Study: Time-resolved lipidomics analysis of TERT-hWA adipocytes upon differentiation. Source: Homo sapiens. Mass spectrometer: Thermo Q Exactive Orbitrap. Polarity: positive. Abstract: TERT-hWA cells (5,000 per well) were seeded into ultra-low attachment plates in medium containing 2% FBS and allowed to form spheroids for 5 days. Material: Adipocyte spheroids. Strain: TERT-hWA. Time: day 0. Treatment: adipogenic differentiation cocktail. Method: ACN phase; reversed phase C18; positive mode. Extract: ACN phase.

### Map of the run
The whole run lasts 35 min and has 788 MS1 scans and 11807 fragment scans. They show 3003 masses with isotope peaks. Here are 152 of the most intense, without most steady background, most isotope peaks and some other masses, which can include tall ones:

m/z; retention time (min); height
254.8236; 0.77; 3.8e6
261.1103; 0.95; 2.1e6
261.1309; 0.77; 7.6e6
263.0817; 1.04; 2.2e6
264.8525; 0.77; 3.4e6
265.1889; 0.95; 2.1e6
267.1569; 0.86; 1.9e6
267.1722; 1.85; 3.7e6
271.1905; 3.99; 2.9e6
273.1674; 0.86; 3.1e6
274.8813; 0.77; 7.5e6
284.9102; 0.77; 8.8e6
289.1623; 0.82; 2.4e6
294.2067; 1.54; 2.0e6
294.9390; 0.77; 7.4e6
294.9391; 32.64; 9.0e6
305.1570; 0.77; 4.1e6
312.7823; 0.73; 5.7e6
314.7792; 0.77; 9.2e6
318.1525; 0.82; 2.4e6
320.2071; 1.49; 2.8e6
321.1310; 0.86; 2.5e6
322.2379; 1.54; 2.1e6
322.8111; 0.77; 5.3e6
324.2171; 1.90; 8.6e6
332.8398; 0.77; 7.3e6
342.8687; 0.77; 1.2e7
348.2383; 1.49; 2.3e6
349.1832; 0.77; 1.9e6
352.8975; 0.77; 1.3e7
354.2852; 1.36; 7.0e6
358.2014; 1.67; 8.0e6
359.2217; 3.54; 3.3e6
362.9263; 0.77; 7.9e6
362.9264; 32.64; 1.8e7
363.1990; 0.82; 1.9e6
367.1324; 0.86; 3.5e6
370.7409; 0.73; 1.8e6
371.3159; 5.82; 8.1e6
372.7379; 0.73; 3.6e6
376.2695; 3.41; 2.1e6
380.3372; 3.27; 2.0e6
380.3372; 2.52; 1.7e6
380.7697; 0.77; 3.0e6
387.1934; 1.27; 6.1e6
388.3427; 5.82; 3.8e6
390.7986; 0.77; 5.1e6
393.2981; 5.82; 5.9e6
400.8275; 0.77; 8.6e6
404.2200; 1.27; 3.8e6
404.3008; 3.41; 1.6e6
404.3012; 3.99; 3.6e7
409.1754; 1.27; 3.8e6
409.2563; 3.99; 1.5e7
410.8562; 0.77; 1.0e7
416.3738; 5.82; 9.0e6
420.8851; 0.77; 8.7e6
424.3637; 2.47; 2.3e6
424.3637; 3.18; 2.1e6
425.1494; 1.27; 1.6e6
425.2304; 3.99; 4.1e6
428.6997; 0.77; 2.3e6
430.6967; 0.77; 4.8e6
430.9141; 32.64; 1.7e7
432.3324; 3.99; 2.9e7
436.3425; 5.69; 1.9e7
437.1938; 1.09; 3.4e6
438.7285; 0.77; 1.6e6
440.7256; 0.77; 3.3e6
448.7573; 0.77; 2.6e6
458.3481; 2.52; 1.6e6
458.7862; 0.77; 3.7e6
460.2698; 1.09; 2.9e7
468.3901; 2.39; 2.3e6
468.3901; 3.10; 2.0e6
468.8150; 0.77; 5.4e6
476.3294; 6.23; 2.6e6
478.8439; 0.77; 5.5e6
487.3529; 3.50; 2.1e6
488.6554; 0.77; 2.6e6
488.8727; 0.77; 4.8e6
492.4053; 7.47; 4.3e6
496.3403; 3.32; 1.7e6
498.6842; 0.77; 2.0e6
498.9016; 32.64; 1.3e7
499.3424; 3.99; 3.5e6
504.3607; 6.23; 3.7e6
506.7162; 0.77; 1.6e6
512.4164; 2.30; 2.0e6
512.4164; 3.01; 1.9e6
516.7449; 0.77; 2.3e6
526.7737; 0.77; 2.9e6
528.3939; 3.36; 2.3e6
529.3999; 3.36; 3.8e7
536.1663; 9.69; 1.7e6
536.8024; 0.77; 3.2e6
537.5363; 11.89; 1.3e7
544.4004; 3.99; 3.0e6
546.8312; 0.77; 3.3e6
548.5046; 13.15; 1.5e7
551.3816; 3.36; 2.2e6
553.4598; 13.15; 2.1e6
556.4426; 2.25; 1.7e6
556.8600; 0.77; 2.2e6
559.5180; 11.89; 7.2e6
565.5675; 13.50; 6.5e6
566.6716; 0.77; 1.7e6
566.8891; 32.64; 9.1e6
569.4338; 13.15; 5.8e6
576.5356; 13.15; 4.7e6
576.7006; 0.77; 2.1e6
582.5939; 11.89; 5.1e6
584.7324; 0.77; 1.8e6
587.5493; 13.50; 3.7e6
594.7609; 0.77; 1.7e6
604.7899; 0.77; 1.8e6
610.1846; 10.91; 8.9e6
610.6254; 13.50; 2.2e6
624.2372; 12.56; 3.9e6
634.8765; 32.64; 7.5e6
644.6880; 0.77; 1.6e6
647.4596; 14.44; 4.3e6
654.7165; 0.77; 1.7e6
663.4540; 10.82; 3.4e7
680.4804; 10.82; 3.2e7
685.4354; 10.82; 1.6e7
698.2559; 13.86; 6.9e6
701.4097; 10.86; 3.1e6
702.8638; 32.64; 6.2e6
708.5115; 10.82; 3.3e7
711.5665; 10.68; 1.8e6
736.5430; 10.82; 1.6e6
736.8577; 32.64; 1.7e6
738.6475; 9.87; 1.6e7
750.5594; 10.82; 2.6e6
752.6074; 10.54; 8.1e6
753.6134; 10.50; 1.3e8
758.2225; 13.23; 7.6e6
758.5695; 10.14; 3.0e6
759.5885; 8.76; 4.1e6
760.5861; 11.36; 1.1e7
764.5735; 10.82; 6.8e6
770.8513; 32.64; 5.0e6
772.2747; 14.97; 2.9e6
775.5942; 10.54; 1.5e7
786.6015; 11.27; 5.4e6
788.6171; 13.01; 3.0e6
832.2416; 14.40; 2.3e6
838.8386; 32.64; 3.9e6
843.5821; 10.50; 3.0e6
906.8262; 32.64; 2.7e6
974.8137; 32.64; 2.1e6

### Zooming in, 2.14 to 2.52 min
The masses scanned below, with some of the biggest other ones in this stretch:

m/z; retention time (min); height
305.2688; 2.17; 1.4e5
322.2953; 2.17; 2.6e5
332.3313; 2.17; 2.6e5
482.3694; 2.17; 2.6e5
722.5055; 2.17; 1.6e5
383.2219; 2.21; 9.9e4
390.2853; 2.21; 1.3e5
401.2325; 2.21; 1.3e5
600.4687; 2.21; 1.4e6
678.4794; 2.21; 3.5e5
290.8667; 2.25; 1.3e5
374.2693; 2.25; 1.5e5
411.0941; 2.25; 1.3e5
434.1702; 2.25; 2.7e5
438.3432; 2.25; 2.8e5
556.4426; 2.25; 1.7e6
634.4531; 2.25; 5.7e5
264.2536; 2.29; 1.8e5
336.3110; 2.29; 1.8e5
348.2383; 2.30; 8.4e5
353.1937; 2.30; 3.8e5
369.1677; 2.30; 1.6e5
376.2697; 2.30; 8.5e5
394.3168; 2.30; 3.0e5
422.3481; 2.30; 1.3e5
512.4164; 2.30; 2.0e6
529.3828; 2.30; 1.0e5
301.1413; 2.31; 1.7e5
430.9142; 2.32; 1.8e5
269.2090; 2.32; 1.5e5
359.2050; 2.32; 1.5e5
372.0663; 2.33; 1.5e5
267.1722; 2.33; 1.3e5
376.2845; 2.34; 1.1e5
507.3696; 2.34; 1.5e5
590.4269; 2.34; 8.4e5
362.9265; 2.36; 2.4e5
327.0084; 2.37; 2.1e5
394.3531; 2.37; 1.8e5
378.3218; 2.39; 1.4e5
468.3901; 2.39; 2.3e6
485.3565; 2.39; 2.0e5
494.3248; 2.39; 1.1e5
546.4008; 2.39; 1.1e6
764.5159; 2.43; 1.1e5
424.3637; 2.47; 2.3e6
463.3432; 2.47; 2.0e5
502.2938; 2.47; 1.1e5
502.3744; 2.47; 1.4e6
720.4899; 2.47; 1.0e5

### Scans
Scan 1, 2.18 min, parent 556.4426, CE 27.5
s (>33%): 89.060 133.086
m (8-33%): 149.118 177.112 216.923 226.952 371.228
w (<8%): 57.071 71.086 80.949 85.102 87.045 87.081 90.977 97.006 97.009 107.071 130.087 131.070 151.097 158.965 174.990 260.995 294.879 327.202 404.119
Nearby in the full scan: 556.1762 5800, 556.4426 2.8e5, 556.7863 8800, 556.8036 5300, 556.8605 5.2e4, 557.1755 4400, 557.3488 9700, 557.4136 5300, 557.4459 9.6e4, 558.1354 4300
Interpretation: Fragment formulas: 177.112 C8H17O4+, 133.086 C6H13O3+, 89.060 C4H9O2+. Tentatively Octaethylene glycol monododecyl ether, CCCCCCCCCCCCOCCOCCOCCOCCOCCOCCOCCOCCO or a related isomer (C28H58O9, [M+NH4]+). Confidence 0.69. Likely class: Organooxygen compounds.

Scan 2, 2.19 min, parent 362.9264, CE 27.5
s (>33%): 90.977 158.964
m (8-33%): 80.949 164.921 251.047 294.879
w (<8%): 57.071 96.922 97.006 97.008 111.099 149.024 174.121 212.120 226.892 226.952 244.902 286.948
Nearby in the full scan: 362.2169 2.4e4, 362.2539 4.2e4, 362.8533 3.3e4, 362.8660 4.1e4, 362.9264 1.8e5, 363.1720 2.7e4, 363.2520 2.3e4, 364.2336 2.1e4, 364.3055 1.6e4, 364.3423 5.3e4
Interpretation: Reads as salt cluster ion. Confidence 0.80.

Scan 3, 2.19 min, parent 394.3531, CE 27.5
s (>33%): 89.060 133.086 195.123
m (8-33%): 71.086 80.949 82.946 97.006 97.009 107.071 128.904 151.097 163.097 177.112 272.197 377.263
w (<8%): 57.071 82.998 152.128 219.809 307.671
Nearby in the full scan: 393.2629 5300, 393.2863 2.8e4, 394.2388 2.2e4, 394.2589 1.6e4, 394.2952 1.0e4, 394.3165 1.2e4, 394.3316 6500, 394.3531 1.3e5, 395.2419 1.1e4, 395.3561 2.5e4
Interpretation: Assigned ions: 195.123 C8H19O5+, 163.097 C7H15O4+, 151.097 C6H15O4+, 107.071 C4H11O3+, 71.086 C5H11+, 57.071 C4H9+. Best ion formula, uncertain: C21H48NO5+. Confidence 0.66.
Ranked candidates for C21H44O5 [M+NH4]+: 2-[2-[2-(2-tridecoxyethoxy)ethoxy]ethoxy]ethanol, CCCCCCCCCCCCCOCCOCCOCCOCCO 0.18; something else 0.82

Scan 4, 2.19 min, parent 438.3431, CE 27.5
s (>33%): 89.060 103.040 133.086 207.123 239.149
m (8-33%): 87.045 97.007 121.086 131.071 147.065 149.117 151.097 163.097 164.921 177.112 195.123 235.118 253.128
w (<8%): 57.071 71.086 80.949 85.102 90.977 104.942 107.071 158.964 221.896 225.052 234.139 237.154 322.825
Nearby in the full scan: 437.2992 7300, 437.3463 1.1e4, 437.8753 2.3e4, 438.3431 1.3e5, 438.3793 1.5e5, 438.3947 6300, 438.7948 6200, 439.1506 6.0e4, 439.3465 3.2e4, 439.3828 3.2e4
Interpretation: Fragment formulas: 207.123 C9H19O5+, 133.086 C6H13O3+, 89.060 C4H9O2+. Ion C22H48NO7+, likely [M+NH4]+ of C22H44O7; structure open. Confidence 0.93. Likely class: Carboxylic acids and derivatives.
Ranked candidates for C22H44O7 [M+NH4]+: 3,6,9,12,15-Pentaoxaheptacosanoicacid, CCCCCCCCCCCCOCCOCCOCCOCCOCC(=O)O 0.15; CCCCCCCCCCCCOC(=O)COCCOCCOCCOCCO (in silico) 0.04; something else 0.81

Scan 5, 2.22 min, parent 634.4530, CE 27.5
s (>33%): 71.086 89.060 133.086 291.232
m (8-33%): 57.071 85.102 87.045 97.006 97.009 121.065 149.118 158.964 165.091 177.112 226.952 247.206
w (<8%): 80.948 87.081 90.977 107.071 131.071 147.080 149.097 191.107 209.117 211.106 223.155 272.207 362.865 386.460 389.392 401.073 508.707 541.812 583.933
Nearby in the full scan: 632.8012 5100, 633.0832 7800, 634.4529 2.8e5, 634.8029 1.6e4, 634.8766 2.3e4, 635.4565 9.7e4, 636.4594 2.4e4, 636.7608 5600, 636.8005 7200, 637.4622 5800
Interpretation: Level 3: C33H60O10 | [M+NH4]+ | Nonoxynol-9 or isomer | O(CCOCCOCCO)CCOCCOCCOCCOCCOCCOc1ccc(CCCCCCCCC)cc1. (Benzenoids > Phenol ethers)

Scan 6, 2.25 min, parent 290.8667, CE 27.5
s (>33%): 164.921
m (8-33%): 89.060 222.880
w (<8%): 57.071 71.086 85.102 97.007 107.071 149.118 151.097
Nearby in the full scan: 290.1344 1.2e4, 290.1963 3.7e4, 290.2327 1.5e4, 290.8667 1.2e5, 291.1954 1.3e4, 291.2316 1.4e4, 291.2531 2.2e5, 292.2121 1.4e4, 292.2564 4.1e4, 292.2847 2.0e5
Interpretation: Reads as inorganic or metal-containing ion. Confidence 0.80. The spectrum may be mixed.

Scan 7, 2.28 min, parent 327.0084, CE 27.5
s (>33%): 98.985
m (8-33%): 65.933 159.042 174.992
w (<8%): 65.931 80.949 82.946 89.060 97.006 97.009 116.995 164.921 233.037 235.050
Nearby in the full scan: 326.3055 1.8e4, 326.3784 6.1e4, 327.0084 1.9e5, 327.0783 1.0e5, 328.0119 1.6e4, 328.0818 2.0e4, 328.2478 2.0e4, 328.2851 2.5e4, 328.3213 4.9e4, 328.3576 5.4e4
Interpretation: Best ion formula, uncertain: C9H19Cl3O4P+.

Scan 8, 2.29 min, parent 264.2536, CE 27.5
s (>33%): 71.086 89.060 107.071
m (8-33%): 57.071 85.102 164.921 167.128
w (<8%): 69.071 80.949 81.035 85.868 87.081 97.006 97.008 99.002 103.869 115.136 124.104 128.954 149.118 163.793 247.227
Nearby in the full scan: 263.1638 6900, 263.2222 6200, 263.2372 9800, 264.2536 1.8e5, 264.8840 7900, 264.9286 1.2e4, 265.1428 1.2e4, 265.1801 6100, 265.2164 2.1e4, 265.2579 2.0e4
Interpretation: Fragments: 107.071 C4H11O3+, 85.102 C6H13+, 71.086 C5H11+. Ion C14H34NO3+, likely [M+NH4]+ of C14H30O3; structure open. Confidence 0.97. Likely class: Organooxygen compounds.
Ranked candidates for C14H30O3 [M+NH4]+: 2-(2-decoxyethoxy)ethanol, CCCCCCCCCCOCCOCCO 0.49; 2-[2-(8-methylnonoxy)ethoxy]ethanol, CC(C)CCCCCCCOCCOCCO 0.09; 2-[2-(7-methylnonoxy)ethoxy]ethanol, CCC(C)CCCCCCOCCOCCO 0.05; 2-[2-(3-methylnonoxy)ethoxy]ethanol, CCCCCCC(C)CCOCCOCCO 0.04; something else 0.33

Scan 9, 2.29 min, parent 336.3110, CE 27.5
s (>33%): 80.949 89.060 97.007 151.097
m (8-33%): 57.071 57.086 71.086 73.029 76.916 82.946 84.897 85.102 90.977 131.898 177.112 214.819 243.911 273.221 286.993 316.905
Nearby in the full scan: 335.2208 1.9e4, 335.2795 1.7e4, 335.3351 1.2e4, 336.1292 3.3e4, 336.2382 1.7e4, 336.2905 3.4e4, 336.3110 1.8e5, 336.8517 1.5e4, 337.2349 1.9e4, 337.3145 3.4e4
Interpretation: Fragment formulas: 151.097 C6H15O4+, 85.102 C6H13+, 57.071 C4H9+. Ion formula C18H42NO4+; adduct and structure open. Some main peaks are unassigned, so the spectrum may be mixed.

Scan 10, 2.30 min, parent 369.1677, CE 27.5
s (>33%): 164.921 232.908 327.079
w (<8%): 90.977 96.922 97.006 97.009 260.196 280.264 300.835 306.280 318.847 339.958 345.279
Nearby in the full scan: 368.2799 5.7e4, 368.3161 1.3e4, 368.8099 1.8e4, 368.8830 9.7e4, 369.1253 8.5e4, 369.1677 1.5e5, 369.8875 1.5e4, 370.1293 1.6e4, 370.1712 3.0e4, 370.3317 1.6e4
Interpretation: Ion formula C17H30KO6+; adduct and structure open. Another ion of the same compound would help confirm this. Some main peaks are unassigned, so the spectrum may be mixed. The spectrum may be mixed.

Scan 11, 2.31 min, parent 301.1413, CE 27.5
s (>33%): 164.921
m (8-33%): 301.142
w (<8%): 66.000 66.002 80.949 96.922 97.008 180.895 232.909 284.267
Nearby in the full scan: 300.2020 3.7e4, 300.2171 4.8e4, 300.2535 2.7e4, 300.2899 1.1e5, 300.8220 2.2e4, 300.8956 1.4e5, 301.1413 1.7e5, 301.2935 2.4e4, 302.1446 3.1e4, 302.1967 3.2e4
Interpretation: Ion formula C16H22NaO4+; adduct and structure open. Another ion of the same compound would help confirm this. Some main peaks are unassigned, so the spectrum may be mixed. The spectrum may be mixed.

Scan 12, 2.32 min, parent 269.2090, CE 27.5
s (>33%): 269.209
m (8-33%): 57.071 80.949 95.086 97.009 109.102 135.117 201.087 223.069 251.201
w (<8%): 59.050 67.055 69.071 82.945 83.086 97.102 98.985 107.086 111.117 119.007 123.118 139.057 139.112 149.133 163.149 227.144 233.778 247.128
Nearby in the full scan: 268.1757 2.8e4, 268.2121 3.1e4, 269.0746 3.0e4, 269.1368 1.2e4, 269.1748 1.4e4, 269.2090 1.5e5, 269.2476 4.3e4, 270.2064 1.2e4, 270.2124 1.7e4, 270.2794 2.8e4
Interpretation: Ion C14H30NaO3+, likely [M+Na]+ of C14H30O3; structure open. Confidence 0.91. Likely class: Organooxygen compounds. Another ion of the same compound would help confirm this.

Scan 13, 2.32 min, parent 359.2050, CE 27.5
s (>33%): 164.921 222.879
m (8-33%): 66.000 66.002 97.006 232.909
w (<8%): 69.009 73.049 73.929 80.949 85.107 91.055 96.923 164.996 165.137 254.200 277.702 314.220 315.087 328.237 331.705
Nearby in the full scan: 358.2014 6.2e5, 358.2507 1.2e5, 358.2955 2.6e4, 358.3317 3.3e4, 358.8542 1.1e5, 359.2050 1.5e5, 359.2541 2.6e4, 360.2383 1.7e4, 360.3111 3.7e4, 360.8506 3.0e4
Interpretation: Ion formula C21H28NO4+; adduct and structure open. The selected precursor is its M+1 isotope peak. The spectrum may be mixed.

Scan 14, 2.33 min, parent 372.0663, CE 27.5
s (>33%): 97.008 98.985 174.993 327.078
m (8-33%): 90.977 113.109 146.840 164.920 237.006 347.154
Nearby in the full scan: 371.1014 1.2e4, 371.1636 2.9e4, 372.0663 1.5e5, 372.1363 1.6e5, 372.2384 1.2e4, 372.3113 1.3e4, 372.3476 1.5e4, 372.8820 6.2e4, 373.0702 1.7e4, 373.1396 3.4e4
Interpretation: Reads as inorganic or metal-containing ion. This scan alone may not settle the call. Confidence 0.78. The spectrum may be mixed.

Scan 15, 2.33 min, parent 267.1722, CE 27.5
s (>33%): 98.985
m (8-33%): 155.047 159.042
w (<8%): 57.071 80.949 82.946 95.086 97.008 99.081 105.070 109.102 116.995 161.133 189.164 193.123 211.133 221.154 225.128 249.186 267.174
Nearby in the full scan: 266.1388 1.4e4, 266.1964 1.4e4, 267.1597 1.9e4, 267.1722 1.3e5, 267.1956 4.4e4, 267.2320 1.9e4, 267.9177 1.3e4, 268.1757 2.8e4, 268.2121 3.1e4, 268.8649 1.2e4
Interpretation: Assigned product ions: 155.047 C4H12O4P+, 98.985 H4O4P+, 95.086 C7H11+, 57.071 C4H9+. [M+H]+ of C12H27O4P; probably Tributyl phosphate, CCCCOP(=O)(OCCCC)OCCCC or a near isomer. Confidence 0.74. Likely class: Organic phosphoric acids and derivatives.
Ranked candidates for C12H27O4P [M+H]+: Tributyl phosphate, CCCCOP(=O)(OCCCC)OCCCC 0.40; Triisobutyl phosphate, CC(C)COP(=O)(OCC(C)C)OCC(C)C 0.04; something else 0.56

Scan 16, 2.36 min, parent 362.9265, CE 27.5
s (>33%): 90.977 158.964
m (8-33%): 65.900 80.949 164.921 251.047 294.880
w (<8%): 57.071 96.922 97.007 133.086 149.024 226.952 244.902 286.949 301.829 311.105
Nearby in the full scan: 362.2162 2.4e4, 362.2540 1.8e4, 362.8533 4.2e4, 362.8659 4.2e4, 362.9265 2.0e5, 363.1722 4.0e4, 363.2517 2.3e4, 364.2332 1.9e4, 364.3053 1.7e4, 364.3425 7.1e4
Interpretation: Reads as salt cluster ion. Confidence 0.80.

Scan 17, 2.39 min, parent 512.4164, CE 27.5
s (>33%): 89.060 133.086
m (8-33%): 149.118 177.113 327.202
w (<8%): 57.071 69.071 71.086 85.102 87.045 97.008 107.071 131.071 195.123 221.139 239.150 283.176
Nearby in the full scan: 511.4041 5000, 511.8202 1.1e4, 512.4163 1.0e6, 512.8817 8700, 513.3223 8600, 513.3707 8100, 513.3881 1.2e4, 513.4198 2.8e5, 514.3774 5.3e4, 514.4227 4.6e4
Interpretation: Assigned ions: 177.113 C8H17O4+, 133.086 C6H13O3+, 89.060 C4H9O2+. Ion C26H58NO8+, likely [M+NH4]+ of C26H54O8; structure open. Confidence 0.94. Likely class: Organooxygen compounds.
Ranked candidates for C26H54O8 [M+NH4]+: Dodecylheptaglycol, CCCCCCCCCCCCOCCOCCOCCOCCOCCOCCOCCO 0.32; CCCCCCCCCCC(C)OCCOCCOCCOCCOCCOCCOCCO (in silico) 0.04; something else 0.64

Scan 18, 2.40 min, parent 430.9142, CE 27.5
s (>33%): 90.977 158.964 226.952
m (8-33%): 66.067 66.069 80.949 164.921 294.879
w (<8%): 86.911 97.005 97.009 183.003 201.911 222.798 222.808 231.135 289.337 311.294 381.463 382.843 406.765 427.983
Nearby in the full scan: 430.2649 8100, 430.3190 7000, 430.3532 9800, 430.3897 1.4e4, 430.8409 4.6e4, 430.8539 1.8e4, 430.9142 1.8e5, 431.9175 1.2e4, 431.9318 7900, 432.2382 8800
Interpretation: Reads as salt cluster ion. Confidence 0.84.

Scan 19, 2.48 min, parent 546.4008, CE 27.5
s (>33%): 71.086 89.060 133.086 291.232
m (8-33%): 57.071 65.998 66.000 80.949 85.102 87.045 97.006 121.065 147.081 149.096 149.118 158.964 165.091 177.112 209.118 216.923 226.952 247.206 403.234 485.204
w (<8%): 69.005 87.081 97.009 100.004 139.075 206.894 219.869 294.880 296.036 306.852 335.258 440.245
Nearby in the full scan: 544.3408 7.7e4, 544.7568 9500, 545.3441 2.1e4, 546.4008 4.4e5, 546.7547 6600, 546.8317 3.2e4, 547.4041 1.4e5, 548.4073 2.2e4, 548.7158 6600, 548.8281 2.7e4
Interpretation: Fragments: 291.232 C19H31O2+, 121.065 C8H9O+, 71.086 C5H11+. Ion formula C29H56NO8+; adduct and structure open. Confidence 1.00. Likely class: Phenol ethers.

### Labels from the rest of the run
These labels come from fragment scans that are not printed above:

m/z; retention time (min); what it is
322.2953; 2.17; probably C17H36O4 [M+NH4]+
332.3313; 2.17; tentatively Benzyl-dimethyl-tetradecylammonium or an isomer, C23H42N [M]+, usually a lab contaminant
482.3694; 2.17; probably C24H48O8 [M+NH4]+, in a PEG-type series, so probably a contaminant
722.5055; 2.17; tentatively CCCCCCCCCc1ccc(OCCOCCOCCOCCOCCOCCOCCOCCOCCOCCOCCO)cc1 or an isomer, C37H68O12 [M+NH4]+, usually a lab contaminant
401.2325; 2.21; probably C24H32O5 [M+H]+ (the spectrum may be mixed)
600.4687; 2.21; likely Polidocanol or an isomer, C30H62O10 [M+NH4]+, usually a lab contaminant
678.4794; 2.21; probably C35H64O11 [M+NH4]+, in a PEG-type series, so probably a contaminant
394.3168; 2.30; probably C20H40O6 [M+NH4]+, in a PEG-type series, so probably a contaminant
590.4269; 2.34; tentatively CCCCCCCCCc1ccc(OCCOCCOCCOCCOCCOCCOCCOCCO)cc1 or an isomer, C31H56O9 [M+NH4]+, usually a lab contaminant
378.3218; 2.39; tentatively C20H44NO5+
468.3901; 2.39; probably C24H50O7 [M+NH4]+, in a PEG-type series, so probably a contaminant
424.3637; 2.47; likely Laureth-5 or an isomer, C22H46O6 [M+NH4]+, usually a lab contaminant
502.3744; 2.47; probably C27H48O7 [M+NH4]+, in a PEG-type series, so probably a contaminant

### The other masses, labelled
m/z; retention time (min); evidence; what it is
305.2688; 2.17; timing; probably [M+H]+ of the molecule that gives 322.2953 (C17H36O4)
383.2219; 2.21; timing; probably [M+H-H2O]+ of the molecule that gives 401.2325 (C24H32O5)
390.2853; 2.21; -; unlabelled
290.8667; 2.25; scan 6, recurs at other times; probably an inorganic or metal-containing ion (perhaps background, or a peak's tail)
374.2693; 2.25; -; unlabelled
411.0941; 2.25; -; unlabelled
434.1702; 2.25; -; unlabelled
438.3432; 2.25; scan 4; probably C22H44O7 [M+NH4]+, in a PEG-type series, so probably a contaminant
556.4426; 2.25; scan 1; tentatively Octaethylene glycol monododecyl ether or an isomer, C28H58O9 [M+NH4]+, usually a lab contaminant
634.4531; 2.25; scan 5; tentatively Nonoxynol-9 or an isomer, C33H60O10 [M+NH4]+, usually a lab contaminant
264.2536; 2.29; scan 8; probably C14H30O3 [M+NH4]+
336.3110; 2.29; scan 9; probably C18H42NO4+ (the spectrum may be mixed)
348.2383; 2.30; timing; probably [M+NH4]+ of the molecule that gives 369.1677 (C17H30O6)
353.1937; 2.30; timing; probably [M+Na]+ of the molecule that gives 369.1677 (C17H30O6)
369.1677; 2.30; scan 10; probably C17H30KO6+ (the spectrum may be mixed), which with 353.1937 and 348.2383 fits [M+K]+ of C17H30O6
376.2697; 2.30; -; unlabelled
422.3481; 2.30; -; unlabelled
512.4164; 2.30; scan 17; probably C26H54O8 [M+NH4]+, in a PEG-type series, so probably a contaminant
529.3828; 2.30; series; likely an ethoxylated polymer, in a series with steps of C2H4O
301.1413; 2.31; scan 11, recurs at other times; probably C16H22NaO4+ (the spectrum may be mixed) (perhaps background, or a peak's tail)
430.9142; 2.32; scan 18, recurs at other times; probably a salt cluster ion (perhaps background, or a peak's tail)
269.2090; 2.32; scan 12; probably C14H30O3 [M+Na]+
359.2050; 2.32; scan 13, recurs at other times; perhaps an isotope peak of C21H28NO4+ (perhaps background, or a peak's tail)
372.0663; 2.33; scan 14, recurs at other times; probably an inorganic or metal-containing ion (perhaps background, or a peak's tail)
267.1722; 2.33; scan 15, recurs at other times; likely Tributyl phosphate or an isomer, C12H27O4P [M+H]+, usually a lab contaminant (perhaps background, or a peak's tail)
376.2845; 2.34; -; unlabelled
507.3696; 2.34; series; likely an ethoxylated polymer, in a series with steps of C2H4O
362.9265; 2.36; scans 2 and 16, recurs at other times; probably a salt cluster ion (perhaps background, or a peak's tail)
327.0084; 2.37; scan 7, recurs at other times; tentatively C9H19Cl3O4P+ (perhaps background, or a peak's tail)
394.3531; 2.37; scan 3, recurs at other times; tentatively C21H48NO5+ (perhaps background, or a peak's tail)
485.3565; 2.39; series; likely an ethoxylated polymer, in a series with steps of C2H4O
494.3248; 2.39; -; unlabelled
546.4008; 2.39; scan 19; C29H56NO8+, in a PEG-type series, so probably a contaminant
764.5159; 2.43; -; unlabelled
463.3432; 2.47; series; likely an ethoxylated polymer, in a series with steps of C2H4O
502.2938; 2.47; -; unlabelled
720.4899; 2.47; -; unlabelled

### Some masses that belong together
- At 2.17 min, 2 masses probably come from one molecule, C17H36O4: 322.2953 [M+NH4]+ and 305.2688 [M+H]+.
- At 2.21 min, 2 masses probably come from one molecule, C24H32O5: 401.2325 [M+H]+ and 383.2219 [M+H-H2O]+.
- At 2.30 min, 3 masses probably come from one molecule, C17H30O6: 369.1677 [M+K]+, 353.1937 [M+Na]+ and 348.2383 [M+NH4]+.